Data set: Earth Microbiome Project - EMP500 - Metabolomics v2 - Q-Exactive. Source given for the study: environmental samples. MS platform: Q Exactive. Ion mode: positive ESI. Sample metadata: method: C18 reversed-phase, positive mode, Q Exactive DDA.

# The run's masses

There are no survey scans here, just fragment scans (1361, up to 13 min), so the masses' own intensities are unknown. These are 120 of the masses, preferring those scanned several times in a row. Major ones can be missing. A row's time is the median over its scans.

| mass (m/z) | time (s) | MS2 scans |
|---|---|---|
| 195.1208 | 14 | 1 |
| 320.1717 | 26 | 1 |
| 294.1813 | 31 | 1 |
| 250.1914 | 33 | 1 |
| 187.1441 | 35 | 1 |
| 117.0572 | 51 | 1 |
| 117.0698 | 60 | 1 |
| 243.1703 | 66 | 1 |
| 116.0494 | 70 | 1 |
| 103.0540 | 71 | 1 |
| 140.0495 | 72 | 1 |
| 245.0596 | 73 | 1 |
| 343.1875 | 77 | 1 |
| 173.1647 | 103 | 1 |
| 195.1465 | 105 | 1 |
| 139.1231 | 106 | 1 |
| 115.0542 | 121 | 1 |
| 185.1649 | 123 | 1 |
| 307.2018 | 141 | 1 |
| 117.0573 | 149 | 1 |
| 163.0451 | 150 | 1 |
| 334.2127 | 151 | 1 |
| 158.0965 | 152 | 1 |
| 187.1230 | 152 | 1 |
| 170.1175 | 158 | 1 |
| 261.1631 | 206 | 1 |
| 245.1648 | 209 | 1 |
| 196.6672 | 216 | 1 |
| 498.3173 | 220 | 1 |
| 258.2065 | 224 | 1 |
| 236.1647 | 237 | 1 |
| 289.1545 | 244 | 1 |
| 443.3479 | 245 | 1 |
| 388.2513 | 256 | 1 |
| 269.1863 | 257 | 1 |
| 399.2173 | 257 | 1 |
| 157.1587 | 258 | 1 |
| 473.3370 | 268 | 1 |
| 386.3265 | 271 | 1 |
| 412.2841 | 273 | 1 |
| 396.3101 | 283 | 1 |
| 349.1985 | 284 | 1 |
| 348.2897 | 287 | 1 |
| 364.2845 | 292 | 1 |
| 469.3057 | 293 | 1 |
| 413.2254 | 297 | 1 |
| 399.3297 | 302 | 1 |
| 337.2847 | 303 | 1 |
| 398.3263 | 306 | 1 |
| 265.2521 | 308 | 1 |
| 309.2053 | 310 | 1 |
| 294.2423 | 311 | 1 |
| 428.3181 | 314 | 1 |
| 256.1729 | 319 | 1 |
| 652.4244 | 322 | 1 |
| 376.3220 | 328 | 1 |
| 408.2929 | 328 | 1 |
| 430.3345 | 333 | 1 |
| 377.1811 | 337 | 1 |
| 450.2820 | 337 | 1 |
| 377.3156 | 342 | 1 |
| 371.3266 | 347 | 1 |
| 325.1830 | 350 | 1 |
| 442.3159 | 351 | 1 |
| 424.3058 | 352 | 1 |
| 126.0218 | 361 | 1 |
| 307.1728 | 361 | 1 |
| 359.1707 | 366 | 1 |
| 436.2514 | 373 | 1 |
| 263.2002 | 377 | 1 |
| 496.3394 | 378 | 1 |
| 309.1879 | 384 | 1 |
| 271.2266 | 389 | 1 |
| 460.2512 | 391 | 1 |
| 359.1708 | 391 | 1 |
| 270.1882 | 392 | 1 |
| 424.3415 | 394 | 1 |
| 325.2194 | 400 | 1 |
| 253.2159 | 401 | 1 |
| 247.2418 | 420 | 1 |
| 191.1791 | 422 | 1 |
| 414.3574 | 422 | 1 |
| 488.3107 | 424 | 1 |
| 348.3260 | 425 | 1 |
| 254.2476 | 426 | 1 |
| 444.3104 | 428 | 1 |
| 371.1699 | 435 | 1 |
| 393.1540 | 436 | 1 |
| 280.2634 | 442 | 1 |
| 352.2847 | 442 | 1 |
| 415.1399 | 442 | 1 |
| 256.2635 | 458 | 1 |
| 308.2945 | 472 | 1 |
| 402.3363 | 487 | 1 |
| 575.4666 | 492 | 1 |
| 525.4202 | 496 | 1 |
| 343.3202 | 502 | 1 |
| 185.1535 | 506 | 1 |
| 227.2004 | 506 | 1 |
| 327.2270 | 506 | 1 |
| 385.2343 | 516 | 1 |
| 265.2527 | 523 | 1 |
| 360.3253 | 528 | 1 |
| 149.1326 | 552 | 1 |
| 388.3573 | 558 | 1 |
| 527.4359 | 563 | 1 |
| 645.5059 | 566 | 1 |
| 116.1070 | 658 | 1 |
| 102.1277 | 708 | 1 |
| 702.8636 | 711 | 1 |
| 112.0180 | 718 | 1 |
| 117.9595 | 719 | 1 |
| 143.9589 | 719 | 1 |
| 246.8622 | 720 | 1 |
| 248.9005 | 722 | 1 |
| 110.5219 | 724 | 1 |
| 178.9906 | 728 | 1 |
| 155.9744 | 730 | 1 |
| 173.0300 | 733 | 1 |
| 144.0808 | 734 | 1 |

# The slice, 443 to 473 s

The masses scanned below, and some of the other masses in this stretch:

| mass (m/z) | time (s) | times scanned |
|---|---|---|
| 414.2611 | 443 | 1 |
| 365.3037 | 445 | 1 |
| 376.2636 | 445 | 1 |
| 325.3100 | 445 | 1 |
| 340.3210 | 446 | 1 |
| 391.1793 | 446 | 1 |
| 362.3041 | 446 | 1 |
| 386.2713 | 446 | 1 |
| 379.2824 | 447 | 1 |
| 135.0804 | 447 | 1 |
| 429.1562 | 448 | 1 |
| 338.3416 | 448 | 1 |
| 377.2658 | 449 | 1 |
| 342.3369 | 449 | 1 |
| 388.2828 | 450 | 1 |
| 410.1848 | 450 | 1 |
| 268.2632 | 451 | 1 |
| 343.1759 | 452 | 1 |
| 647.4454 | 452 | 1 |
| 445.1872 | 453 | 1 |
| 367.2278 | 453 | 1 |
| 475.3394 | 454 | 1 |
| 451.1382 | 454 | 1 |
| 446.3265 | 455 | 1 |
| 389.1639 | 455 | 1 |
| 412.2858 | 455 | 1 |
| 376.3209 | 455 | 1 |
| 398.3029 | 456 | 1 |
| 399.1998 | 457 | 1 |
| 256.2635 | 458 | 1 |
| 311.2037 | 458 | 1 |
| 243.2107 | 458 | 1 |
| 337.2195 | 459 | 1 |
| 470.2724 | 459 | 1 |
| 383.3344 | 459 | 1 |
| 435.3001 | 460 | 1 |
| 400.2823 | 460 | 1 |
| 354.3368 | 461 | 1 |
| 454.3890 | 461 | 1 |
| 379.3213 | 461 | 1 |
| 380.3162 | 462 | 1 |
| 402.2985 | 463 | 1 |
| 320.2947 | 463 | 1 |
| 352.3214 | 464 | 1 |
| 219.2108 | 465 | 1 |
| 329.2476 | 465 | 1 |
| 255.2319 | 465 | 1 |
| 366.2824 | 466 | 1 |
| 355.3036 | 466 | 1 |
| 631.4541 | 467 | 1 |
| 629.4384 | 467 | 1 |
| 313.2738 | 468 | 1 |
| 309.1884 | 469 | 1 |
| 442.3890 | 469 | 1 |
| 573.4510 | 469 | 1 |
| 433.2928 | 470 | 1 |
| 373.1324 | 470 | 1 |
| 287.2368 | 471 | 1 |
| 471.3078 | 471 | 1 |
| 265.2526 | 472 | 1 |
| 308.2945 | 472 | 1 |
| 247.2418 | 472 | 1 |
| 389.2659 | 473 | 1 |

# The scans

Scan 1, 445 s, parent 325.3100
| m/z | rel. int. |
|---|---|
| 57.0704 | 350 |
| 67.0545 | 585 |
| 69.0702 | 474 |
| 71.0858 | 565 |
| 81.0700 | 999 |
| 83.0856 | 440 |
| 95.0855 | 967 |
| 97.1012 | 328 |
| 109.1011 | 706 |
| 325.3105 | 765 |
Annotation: Likely the lipid FA 21:1 (C21H40O2, [M+H]+). Estimated probability 0.78.
Peaks: m/z 57.0704 C4H9+; m/z 67.0545 C5H7+; m/z 69.0702 C5H9+; m/z 71.0858 C5H11+; m/z 81.0700 C6H9+; m/z 83.0856 C6H11+; m/z 95.0855 C7H11+; m/z 97.1012 C7H13+; m/z 109.1011 C8H13+; m/z 325.3105 C21H41O2+ (precursor)

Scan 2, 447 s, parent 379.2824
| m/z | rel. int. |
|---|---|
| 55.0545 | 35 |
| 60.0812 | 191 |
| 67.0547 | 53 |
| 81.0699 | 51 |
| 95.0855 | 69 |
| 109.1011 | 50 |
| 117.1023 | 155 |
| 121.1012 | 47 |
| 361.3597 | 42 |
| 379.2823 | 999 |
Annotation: Small ions: 121.1012 C9H13+, 117.1023 C5H13N2O+, 109.1011 C8H13+, 95.0855 C7H11+, 81.0699 C6H9+, 67.0547 C5H7+, 60.0812 C3H10N+, 55.0545 C4H7+.

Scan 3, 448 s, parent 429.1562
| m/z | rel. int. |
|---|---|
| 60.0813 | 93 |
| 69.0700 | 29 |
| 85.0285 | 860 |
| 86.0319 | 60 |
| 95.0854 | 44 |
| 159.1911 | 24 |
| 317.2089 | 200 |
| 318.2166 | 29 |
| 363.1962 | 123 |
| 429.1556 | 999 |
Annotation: Small ions: 95.0854 C7H11+, 85.0285 C4H5O2+, 60.0813 C3H10N+. Possible markers: 85.0285 (the acylcarnitine marker).

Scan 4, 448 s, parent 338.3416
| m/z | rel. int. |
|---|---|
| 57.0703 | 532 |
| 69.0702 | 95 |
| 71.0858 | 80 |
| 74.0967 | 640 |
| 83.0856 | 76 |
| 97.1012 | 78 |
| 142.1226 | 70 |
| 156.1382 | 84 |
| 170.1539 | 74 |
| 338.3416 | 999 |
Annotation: Ion C22H44NO+, likely [M+H]+ of C22H43NO; structure open. Estimated probability 0.83.
Peaks: m/z 57.0703 C4H9+; m/z 69.0702 C5H9+; m/z 71.0858 C5H11+; m/z 74.0967 C4H12N+; m/z 83.0856 C6H11+; m/z 97.1012 C7H13+; m/z 142.1226 C8H16NO+; m/z 156.1382 C9H18NO+; m/z 170.1539 C10H20NO+; m/z 338.3416 C22H44NO+ (precursor)

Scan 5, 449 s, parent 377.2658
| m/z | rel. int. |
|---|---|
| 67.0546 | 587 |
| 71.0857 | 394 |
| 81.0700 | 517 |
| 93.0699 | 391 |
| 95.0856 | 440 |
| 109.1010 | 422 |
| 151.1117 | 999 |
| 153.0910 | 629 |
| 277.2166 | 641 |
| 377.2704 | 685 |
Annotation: Ion formula probably C21H38NaO4+. Another ion of the same compound would help confirm this. Estimated probability 0.78.
Peaks: m/z 67.0546 C5H7+; m/z 71.0857 C5H11+; m/z 81.0700 C6H9+; m/z 93.0699 C7H9+; m/z 95.0856 C7H11+; m/z 109.1010 C8H13+; m/z 151.1117 C10H15O+; m/z 153.0910 C9H13O2+; m/z 277.2166 C18H29O2+; m/z 377.2704 C21H38NaO4+ (precursor)

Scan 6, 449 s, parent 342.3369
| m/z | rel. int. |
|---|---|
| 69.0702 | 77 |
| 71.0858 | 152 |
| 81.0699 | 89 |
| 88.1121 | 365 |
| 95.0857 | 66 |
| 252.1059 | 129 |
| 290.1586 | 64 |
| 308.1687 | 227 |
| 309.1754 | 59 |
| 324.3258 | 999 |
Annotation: Appears at about the same time as scan 1, and together they fit one molecule, C21H40O2, as [M+H]+ there and [M+NH4]+ here. That would make the ion C21H44NO2+.
Structure candidates for C21H43NO2 [M+H]+, most likely first: 3-hydroxyhexadecanoyl amylamine, CCCCCCCCCCCCCC(O)CC(=O)NCCCCC (10%); none of these (90%)
Peaks: m/z 69.0702 C5H9+; m/z 71.0858 C5H11+; m/z 81.0699 C6H9+; m/z 88.1121 C5H14N+; m/z 95.0857 C7H11+; m/z 324.3258 C21H42NO+ (loss of H2O)

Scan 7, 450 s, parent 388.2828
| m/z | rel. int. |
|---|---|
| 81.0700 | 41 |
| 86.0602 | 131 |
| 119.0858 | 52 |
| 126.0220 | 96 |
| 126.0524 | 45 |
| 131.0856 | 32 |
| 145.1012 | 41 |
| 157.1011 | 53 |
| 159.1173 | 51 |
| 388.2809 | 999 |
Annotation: Small ions: 157.1011 C12H13+, 145.1012 C11H13+, 131.0856 C10H11+, 119.0858 C9H11+, 86.0602 C4H8NO+, 81.0700 C6H9+.

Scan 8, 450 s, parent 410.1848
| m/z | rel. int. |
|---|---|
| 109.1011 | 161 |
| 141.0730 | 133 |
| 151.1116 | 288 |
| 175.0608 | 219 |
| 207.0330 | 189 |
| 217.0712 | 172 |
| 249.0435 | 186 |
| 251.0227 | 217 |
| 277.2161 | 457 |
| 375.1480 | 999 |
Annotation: Neutral losses: H2O + NH3 to 375.1480. Small ions: 151.1116 C10H15O+, 109.1011 C8H13+.

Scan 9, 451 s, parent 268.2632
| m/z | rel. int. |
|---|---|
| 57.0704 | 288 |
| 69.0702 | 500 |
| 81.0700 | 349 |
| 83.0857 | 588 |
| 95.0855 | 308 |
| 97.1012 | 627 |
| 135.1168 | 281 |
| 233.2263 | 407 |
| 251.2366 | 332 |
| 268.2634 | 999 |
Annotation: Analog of FA 18:1 amide; mass difference -14.0157, -CH2. (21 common, 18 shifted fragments) That gives C17H33NO ([M+H]+). Reads as one CH2 fewer (demethylated form or lower homolog).
Peaks: m/z 57.0704 C4H9+; m/z 69.0702 C5H9+; m/z 81.0700 C6H9+; m/z 83.0857 C6H11+; m/z 95.0855 C7H11+; m/z 97.1012 C7H13+; m/z 135.1168 C10H15+; m/z 233.2263 C17H29+ (loss of H2O + NH3); m/z 251.2366 C17H31O+ (loss of NH3); m/z 268.2634 C17H34NO+ (precursor)

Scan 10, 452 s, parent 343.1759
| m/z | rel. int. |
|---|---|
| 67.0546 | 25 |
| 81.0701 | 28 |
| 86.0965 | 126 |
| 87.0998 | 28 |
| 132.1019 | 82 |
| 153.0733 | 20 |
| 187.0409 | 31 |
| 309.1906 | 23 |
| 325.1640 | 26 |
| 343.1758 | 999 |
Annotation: Formula candidates: C18H23N4O3+ 0.50. Top candidate: [M+H]+ of C18H22N4O3. If C18H23N4O3+: assigned product ions: 132.1019 C6H14NO2+, 86.0965 C5H12N+, 81.0701 C6H9+, 67.0546 C5H7+.

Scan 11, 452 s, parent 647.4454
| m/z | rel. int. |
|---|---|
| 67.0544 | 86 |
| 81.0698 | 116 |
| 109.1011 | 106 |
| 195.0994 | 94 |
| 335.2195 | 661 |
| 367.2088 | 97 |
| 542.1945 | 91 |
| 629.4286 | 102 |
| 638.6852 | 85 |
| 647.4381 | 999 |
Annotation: Small ions: 109.1011 C8H13+, 81.0698 C6H9+, 67.0544 C5H7+.

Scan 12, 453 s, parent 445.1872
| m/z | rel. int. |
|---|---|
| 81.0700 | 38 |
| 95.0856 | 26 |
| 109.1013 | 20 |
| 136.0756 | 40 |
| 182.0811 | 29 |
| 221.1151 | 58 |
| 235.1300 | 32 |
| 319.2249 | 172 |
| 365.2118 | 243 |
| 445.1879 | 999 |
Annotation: Small ions: 136.0756 C8H10NO+, 109.1013 C8H13+, 95.0856 C7H11+, 81.0700 C6H9+. Possible markers: 136.0756 (tyrosine immonium).

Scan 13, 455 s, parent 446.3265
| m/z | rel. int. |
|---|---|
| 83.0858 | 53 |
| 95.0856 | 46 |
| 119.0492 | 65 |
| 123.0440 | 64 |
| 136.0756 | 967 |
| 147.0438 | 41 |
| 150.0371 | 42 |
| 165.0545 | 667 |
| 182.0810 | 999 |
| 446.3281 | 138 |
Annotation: Ion formula C27H44NO4+; adduct and structure open. Estimated probability 1.00.
Peaks: m/z 83.0858 C6H11+; m/z 95.0856 C7H11+; m/z 119.0492 C8H7O+; m/z 123.0440 C7H7O2+; m/z 136.0756 C8H10NO+; m/z 147.0438 C9H7O2+; m/z 165.0545 C9H9O3+; m/z 182.0810 C9H12NO3+; m/z 446.3281 C27H44NO4+ (precursor)

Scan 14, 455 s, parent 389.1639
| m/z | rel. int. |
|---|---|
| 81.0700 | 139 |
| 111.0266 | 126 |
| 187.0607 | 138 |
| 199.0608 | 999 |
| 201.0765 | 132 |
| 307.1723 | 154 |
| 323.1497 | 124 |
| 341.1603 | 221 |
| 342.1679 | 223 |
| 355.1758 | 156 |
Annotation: Neutral losses: H2S to 355.1758, CH4S to 341.1603. Formula candidates: C19H25N4O3S+ 0.56. Top candidate: [M+H]+ of C19H24N4O3S. If C19H25N4O3S+: fragment formulas: 355.1758 C19H23N4O3+, 341.1603 C18H21N4O3+, 323.1497 C18H19N4O2+, 201.0765 C10H9N4O+, 199.0608 C10H7N4O+, 187.0607 C9H7N4O+, 111.0266 C6H7S+, 81.0700 C6H9+.

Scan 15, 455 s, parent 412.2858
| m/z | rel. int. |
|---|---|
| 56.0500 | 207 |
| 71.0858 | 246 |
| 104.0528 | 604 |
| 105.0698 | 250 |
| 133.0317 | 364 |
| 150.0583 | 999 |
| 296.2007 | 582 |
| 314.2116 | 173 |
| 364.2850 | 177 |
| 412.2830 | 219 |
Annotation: A weak lead: FA 18:2 amide of methionine, C23H41NO3S, [M+H]+. Estimated probability 0.67.
Peaks: m/z 56.0500 C3H6N+; m/z 71.0858 C5H11+; m/z 104.0528 C4H10NS+; m/z 105.0698 C8H9+; m/z 133.0317 C5H9O2S+; m/z 150.0583 C5H12NO2S+; m/z 364.2850 C22H38NO3+ (loss of CH4S); m/z 412.2830 C23H42NO3S+ (precursor)

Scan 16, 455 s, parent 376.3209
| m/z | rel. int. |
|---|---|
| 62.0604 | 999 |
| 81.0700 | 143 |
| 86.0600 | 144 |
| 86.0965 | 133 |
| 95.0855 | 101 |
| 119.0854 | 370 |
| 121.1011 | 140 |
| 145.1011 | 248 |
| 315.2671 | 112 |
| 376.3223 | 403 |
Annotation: Lipid: NAE 22:4 (C24H41NO2, [M+H]+). The chain is known only by its carbons and double bonds.
Peaks: m/z 62.0604 C2H8NO+; m/z 81.0700 C6H9+; m/z 86.0600 C4H8NO+; m/z 95.0855 C7H11+; m/z 119.0854 C9H11+; m/z 121.1011 C9H13+; m/z 145.1011 C11H13+; m/z 315.2671 C22H35O+ (loss of C2H7NO); m/z 376.3223 C24H42NO2+ (precursor)

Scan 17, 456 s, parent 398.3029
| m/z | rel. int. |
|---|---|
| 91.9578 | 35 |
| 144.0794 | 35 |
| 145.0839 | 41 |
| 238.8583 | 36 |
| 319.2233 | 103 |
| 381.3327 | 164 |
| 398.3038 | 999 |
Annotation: Comes out with scan 16, and the two masses fit one molecule, C24H41NO2, as [M+H]+ there and [M+Na]+ here. That would make the ion C24H41NNaO2+.

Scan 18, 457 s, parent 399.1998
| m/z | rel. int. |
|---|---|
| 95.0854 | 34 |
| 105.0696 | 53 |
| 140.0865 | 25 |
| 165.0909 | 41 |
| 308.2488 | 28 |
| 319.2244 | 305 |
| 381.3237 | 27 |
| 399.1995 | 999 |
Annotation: Small ions: 165.0909 C10H13O2+, 105.0696 C8H9+, 95.0854 C7H11+.

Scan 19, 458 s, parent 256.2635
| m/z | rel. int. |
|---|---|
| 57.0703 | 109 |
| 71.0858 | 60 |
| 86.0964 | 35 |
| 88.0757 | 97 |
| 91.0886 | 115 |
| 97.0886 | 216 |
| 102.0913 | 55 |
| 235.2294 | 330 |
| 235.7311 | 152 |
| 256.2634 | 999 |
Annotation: Ion C16H34NO+, likely [M+H]+ of C16H33NO; structure open.

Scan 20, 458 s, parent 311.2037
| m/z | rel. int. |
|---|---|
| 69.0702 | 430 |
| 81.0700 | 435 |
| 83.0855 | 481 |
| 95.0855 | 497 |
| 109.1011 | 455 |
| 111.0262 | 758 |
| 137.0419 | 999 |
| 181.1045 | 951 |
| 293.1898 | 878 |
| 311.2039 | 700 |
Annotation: Ion formula probably C18H31O2S+. Estimated probability 0.61.
Peaks: m/z 69.0702 C5H9+; m/z 81.0700 C6H9+; m/z 83.0855 C6H11+; m/z 95.0855 C7H11+; m/z 109.1011 C8H13+; m/z 111.0262 C6H7S+; m/z 137.0419 C8H9S+; m/z 181.1045 C11H17S+; m/z 311.2039 C18H31O2S+ (precursor)

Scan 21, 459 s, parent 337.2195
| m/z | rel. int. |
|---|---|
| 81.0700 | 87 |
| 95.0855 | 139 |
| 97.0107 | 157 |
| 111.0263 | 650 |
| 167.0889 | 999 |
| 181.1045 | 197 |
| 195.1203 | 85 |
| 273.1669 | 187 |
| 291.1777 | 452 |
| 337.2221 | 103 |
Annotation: Ion formula probably C20H33O2S+. Estimated probability 0.53.
Peaks: m/z 81.0700 C6H9+; m/z 95.0855 C7H11+; m/z 97.0107 C5H5S+; m/z 111.0263 C6H7S+; m/z 167.0889 C10H15S+; m/z 181.1045 C11H17S+; m/z 195.1203 C12H19S+; m/z 273.1669 C18H25S+; m/z 291.1777 C18H27OS+ (loss of C2H6O); m/z 337.2221 C20H33O2S+ (precursor)

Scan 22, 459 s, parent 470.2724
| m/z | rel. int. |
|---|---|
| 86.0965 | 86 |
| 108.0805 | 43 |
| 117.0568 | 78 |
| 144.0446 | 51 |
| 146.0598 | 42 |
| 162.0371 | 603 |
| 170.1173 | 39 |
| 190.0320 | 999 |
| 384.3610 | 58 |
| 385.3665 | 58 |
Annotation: Formula candidates: C28H40NO3S+ 0.77. Top candidate: [M+H]+ of C28H39NO3S. If C28H40NO3S+: fragment formulas: 190.0320 C10H8NOS+, 162.0371 C9H8NS+, 146.0598 C9H8NO+, 144.0446 C9H6NO+, 108.0805 C7H10N+, 86.0965 C5H12N+.

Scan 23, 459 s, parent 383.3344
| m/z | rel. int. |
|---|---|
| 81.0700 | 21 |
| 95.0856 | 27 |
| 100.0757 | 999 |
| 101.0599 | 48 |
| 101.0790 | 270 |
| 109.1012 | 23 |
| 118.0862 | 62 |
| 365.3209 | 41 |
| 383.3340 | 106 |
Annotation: Small ions: 118.0862 C5H12NO2+, 100.0757 C5H10NO+.

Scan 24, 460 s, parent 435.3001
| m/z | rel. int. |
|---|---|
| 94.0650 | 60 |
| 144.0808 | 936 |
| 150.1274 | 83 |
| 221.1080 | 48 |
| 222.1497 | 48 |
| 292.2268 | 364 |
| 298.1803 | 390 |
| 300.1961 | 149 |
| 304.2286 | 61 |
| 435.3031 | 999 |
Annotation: Formula candidates: C28H39N2O2+ 0.71. Top candidate: [M+H]+ of C28H38N2O2. If C28H39N2O2+: fragment formulas: 300.1961 C19H26NO2+, 298.1803 C19H24NO2+, 292.2268 C18H30NO2+, 222.1497 C13H20NO2+, 221.1080 C15H13N2+, 150.1274 C10H16N+, 144.0808 C10H10N+, 94.0650 C6H8N+.

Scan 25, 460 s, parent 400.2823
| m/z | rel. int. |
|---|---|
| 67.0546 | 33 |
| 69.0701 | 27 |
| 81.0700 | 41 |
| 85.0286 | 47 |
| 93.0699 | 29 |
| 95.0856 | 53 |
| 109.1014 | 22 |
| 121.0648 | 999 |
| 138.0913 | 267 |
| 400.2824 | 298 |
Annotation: Ion formula probably C23H39NNaO3+. Another ion of the same compound would help confirm this. Estimated probability 0.82.
Peaks: m/z 81.0700 C6H9+; m/z 85.0286 C4H5O2+; m/z 95.0856 C7H11+; m/z 121.0648 C8H9O+; m/z 138.0913 C8H12NO+; m/z 400.2824 C23H39NNaO3+ (precursor)

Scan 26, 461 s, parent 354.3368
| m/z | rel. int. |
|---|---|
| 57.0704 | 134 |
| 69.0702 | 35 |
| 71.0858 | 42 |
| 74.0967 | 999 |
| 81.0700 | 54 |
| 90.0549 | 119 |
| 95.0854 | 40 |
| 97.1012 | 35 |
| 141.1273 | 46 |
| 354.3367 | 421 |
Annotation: Ion C22H44NO2+, likely [M+H]+ of C22H43NO2; structure open. Estimated probability 0.77.
Peaks: m/z 57.0704 C4H9+; m/z 71.0858 C5H11+; m/z 74.0967 C4H12N+; m/z 81.0700 C6H9+; m/z 90.0549 C3H8NO2+; m/z 95.0854 C7H11+; m/z 141.1273 C9H17O+; m/z 354.3367 C22H44NO2+ (precursor)

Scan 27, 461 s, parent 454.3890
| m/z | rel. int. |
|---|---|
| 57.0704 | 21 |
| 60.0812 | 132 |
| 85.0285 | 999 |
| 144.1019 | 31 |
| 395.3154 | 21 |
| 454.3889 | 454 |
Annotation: [M+H]+ of CAR 20:1, C27H51NO4 (rule-based lipid annotation).
Peaks: m/z 60.0812 C3H10N+; m/z 85.0285 C4H5O2+; m/z 454.3889 C27H52NO4+ (precursor)

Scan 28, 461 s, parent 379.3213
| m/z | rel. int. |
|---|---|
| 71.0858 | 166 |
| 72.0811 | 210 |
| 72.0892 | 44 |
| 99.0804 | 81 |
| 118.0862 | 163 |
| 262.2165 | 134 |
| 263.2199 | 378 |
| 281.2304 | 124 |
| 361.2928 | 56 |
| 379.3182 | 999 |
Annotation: Small ions: 118.0862 C5H12NO2+, 99.0804 C6H11O+, 72.0811 C4H10N+, 71.0858 C5H11+.

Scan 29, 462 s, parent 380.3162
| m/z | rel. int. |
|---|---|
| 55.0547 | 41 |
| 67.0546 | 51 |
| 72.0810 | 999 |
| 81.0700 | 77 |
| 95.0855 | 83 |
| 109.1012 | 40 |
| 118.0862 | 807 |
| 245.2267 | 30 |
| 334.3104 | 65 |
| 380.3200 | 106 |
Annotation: Ion C23H42NO3+, likely [M+H]+ of C23H41NO3; structure open. Estimated probability 0.97.
Peaks: m/z 55.0547 C4H7+; m/z 67.0546 C5H7+; m/z 72.0810 C4H10N+; m/z 81.0700 C6H9+; m/z 95.0855 C7H11+; m/z 118.0862 C5H12NO2+; m/z 334.3104 C22H40NO+ (loss of CH2O2); m/z 380.3200 C23H42NO3+ (precursor)

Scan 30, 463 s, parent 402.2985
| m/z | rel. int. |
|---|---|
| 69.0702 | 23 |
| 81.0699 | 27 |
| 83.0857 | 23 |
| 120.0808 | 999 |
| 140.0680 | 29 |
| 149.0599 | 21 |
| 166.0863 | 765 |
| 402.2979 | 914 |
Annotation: Appears at about the same time as scan 29, and together they fit one molecule, C23H41NO3, as [M+H]+ there and [M+Na]+ here. Going by this scan only: A weak lead: FA 16:1 amide of phenylalanine, C25H39NO3, [M+H]+. Estimated probability 0.68.
Peaks: m/z 120.0808 C8H10N+; m/z 166.0863 C9H12NO2+; m/z 402.2979 C25H40NO3+ (precursor)

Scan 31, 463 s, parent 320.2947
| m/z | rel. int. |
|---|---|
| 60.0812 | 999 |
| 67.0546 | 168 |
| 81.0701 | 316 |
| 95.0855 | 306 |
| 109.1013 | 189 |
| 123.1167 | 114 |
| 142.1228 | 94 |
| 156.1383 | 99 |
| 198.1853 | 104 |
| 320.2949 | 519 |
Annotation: [M+H]+ of C21H37NO; a weak lead is N-propyloctadeca-9,12,15-trienamide, CCC=CCC=CCC=CCCCCCCCC(=O)NCCC or something close to it. Estimated probability 0.51.
Peaks: m/z 60.0812 C3H10N+; m/z 67.0546 C5H7+; m/z 81.0701 C6H9+; m/z 95.0855 C7H11+; m/z 109.1013 C8H13+; m/z 123.1167 C9H15+; m/z 142.1228 C8H16NO+; m/z 156.1383 C9H18NO+; m/z 198.1853 C12H24NO+; m/z 320.2949 C21H38NO+ (precursor)

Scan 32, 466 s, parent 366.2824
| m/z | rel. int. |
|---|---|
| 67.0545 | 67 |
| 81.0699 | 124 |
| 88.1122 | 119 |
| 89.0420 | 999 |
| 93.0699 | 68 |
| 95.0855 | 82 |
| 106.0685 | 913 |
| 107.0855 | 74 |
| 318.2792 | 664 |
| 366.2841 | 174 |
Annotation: Ion formula probably C22H40NOS+. Estimated probability 0.52.
Peaks: m/z 67.0545 C5H7+; m/z 81.0699 C6H9+; m/z 88.1122 C5H14N+; m/z 89.0420 C4H9S+; m/z 93.0699 C7H9+; m/z 95.0855 C7H11+; m/z 106.0685 C4H12NS+; m/z 107.0855 C8H11+; m/z 318.2792 C21H36NO+ (loss of CH4S); m/z 366.2841 C22H40NOS+ (precursor)

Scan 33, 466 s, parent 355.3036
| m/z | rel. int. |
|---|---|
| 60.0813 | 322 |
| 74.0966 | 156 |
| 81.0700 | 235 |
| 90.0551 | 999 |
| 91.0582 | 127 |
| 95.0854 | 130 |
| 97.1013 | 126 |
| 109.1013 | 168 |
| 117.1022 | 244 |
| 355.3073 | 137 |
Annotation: Ion formula probably C21H40NO3+. What was isolated is the M+1 isotope of that ion. Estimated probability 0.77.

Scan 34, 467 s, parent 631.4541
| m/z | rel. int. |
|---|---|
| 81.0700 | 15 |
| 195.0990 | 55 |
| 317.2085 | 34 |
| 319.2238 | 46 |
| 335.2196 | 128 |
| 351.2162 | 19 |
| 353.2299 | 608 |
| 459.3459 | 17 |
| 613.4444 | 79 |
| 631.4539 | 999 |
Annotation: Ion C36H64NaO7+, likely [M+Na]+ of C36H64O7; structure open. Estimated probability 0.71.
Peaks: m/z 195.0990 C9H16NaO3+; m/z 317.2085 C18H30NaO3+; m/z 319.2238 C18H32NaO3+; m/z 335.2196 C18H32NaO4+; m/z 353.2299 C18H34NaO5+; m/z 613.4444 C36H62NaO6+ (loss of H2O); m/z 631.4539 C36H64NaO7+ (precursor)

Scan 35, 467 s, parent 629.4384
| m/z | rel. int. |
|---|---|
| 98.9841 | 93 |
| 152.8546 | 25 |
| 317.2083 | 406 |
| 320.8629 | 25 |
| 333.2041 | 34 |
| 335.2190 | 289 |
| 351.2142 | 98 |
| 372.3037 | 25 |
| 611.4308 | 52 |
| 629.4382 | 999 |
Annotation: Ion C36H62NaO7+, likely [M+Na]+ of C36H62O7; structure open. Estimated probability 0.84.
Peaks: m/z 317.2083 C18H30NaO3+; m/z 333.2041 C18H30NaO4+; m/z 335.2190 C18H32NaO4+; m/z 351.2142 C18H32NaO5+; m/z 629.4382 C36H62NaO7+ (precursor)

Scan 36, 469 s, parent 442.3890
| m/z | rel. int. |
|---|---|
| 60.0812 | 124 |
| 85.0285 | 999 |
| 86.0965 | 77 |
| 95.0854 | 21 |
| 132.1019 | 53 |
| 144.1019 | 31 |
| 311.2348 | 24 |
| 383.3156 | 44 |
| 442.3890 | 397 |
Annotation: Fragments are those of a acylcarnitine. Mass fits CAR 19:0, C26H51NO4, as [M+H]+.
Peaks: m/z 60.0812 C3H10N+; m/z 85.0285 C4H5O2+; m/z 86.0965 C5H12N+; m/z 132.1019 C6H14NO2+; m/z 383.3156 C23H43O4+ (loss of C3H9N); m/z 442.3890 C26H52NO4+ (precursor)

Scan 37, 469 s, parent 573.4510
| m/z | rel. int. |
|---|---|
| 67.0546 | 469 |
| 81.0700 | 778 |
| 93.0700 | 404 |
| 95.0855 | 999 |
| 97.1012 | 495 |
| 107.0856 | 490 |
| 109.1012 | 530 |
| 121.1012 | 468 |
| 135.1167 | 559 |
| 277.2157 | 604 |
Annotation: Ion formula probably C36H61O5+. Estimated probability 0.55.
Peaks: m/z 67.0546 C5H7+; m/z 81.0700 C6H9+; m/z 93.0700 C7H9+; m/z 95.0855 C7H11+; m/z 97.1012 C7H13+; m/z 107.0856 C8H11+; m/z 109.1012 C8H13+; m/z 121.1012 C9H13+; m/z 135.1167 C10H15+; m/z 277.2157 C18H29O2+

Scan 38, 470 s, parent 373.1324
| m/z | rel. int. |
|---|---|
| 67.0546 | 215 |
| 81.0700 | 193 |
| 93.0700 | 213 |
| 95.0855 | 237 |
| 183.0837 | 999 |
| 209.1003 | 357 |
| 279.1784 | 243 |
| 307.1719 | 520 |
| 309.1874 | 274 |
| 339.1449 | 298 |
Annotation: Neutral losses: H2S to 339.1449. Small ions: 95.0855 C7H11+, 93.0700 C7H9+, 81.0700 C6H9+, 67.0546 C5H7+.

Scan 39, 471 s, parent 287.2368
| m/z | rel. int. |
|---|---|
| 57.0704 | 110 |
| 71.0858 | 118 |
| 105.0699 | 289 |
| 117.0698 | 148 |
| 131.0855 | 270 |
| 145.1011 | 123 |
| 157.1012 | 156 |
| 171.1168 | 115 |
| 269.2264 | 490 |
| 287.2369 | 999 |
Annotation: Ion C20H31O+, likely [M+H-H2O]+ of C20H32O2; structure open. Estimated probability 0.86.
Peaks: m/z 57.0704 C4H9+; m/z 71.0858 C5H11+; m/z 105.0699 C8H9+; m/z 117.0698 C9H9+; m/z 131.0855 C10H11+; m/z 145.1011 C11H13+; m/z 157.1012 C12H13+; m/z 171.1168 C13H15+; m/z 269.2264 C20H29+ (loss of H2O); m/z 287.2369 C20H31O+ (precursor)

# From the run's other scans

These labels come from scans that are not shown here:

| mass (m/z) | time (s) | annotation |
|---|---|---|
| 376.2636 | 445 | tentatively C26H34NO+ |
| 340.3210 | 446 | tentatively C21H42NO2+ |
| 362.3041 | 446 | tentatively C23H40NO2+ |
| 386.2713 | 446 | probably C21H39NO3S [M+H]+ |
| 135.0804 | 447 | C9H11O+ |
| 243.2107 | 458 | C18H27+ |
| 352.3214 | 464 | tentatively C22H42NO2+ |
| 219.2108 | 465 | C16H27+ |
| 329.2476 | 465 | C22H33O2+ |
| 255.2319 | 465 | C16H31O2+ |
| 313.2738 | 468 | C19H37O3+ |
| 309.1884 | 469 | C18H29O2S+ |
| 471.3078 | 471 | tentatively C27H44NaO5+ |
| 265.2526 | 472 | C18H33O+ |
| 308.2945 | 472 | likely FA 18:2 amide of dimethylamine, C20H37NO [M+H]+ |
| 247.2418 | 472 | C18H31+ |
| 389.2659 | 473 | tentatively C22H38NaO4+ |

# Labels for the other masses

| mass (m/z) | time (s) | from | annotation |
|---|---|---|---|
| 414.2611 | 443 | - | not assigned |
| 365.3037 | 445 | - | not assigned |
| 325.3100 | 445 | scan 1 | likely FA 21:1, C21H40O2 [M+H]+ |
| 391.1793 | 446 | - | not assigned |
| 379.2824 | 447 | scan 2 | not assigned |
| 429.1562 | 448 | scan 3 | not assigned |
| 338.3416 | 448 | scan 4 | probably C22H43NO [M+H]+ |
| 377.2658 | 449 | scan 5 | tentatively C21H38NaO4+ |
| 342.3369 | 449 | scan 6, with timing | probably [M+NH4]+ of the molecule that gives 325.3100 (likely FA 21:1) |
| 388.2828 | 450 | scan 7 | not assigned |
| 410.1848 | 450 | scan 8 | not assigned |
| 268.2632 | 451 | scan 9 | probably C17H33NO [M+H]+ |
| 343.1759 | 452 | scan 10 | not assigned |
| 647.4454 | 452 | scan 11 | not assigned |
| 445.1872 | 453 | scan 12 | not assigned |
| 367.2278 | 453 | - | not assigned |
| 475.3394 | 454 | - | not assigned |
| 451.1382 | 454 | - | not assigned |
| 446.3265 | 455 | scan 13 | C27H44NO4+ |
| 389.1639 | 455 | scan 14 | not assigned |
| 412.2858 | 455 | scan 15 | tentatively FA 18:2 amide of methionine, C23H41NO3S [M+H]+ |
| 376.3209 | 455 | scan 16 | NAE 22:4, C24H41NO2 [M+H]+ |
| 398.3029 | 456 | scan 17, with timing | probably [M+Na]+ of the molecule that gives 376.3209 (NAE 22:4) |
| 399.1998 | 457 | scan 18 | not assigned |
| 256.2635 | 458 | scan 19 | probably C16H33NO [M+H]+ |
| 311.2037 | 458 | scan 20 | tentatively C18H31O2S+ |
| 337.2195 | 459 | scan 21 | tentatively C20H33O2S+ |
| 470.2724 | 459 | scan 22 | not assigned |
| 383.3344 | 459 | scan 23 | not assigned |
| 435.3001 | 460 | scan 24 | not assigned |
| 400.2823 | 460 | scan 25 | tentatively C23H39NNaO3+ |
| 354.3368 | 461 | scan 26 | probably C22H43NO2 [M+H]+ |
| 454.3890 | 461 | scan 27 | CAR 20:1, C27H51NO4 [M+H]+ |
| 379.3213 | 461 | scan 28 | not assigned |
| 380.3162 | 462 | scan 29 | probably C23H41NO3 [M+H]+ |
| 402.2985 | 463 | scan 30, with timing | tentatively FA 16:1 amide of phenylalanine, C25H39NO3 [M+H]+, though it may just be [M+Na]+ of the molecule that gives 380.3162 (C23H41NO3) |
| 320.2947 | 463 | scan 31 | tentatively N-propyloctadeca-9,12,15-trienamide or an isomer, C21H37NO [M+H]+ |
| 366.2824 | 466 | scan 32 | tentatively C22H40NOS+ |
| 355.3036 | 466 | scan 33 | perhaps an isotope peak of C21H40NO3+ |
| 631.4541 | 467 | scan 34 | probably C36H64O7 [M+Na]+ |
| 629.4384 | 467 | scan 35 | probably C36H62O7 [M+Na]+ |
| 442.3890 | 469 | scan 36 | CAR 19:0, C26H51NO4 [M+H]+ |
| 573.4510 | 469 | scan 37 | tentatively C36H61O5+ |
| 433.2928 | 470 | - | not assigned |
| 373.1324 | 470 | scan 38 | not assigned |
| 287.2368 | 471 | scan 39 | probably C20H32O2 [M+H-H2O]+ |

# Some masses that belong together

- At 445 s, 2 masses probably come from one molecule, likely FA 21:1 (C21H40O2): 325.3100 [M+H]+ and 342.3369 [M+NH4]+.
- At 455 s, 2 masses probably come from one molecule, NAE 22:4 (C24H41NO2): 376.3209 [M+H]+ and 398.3029 [M+Na]+.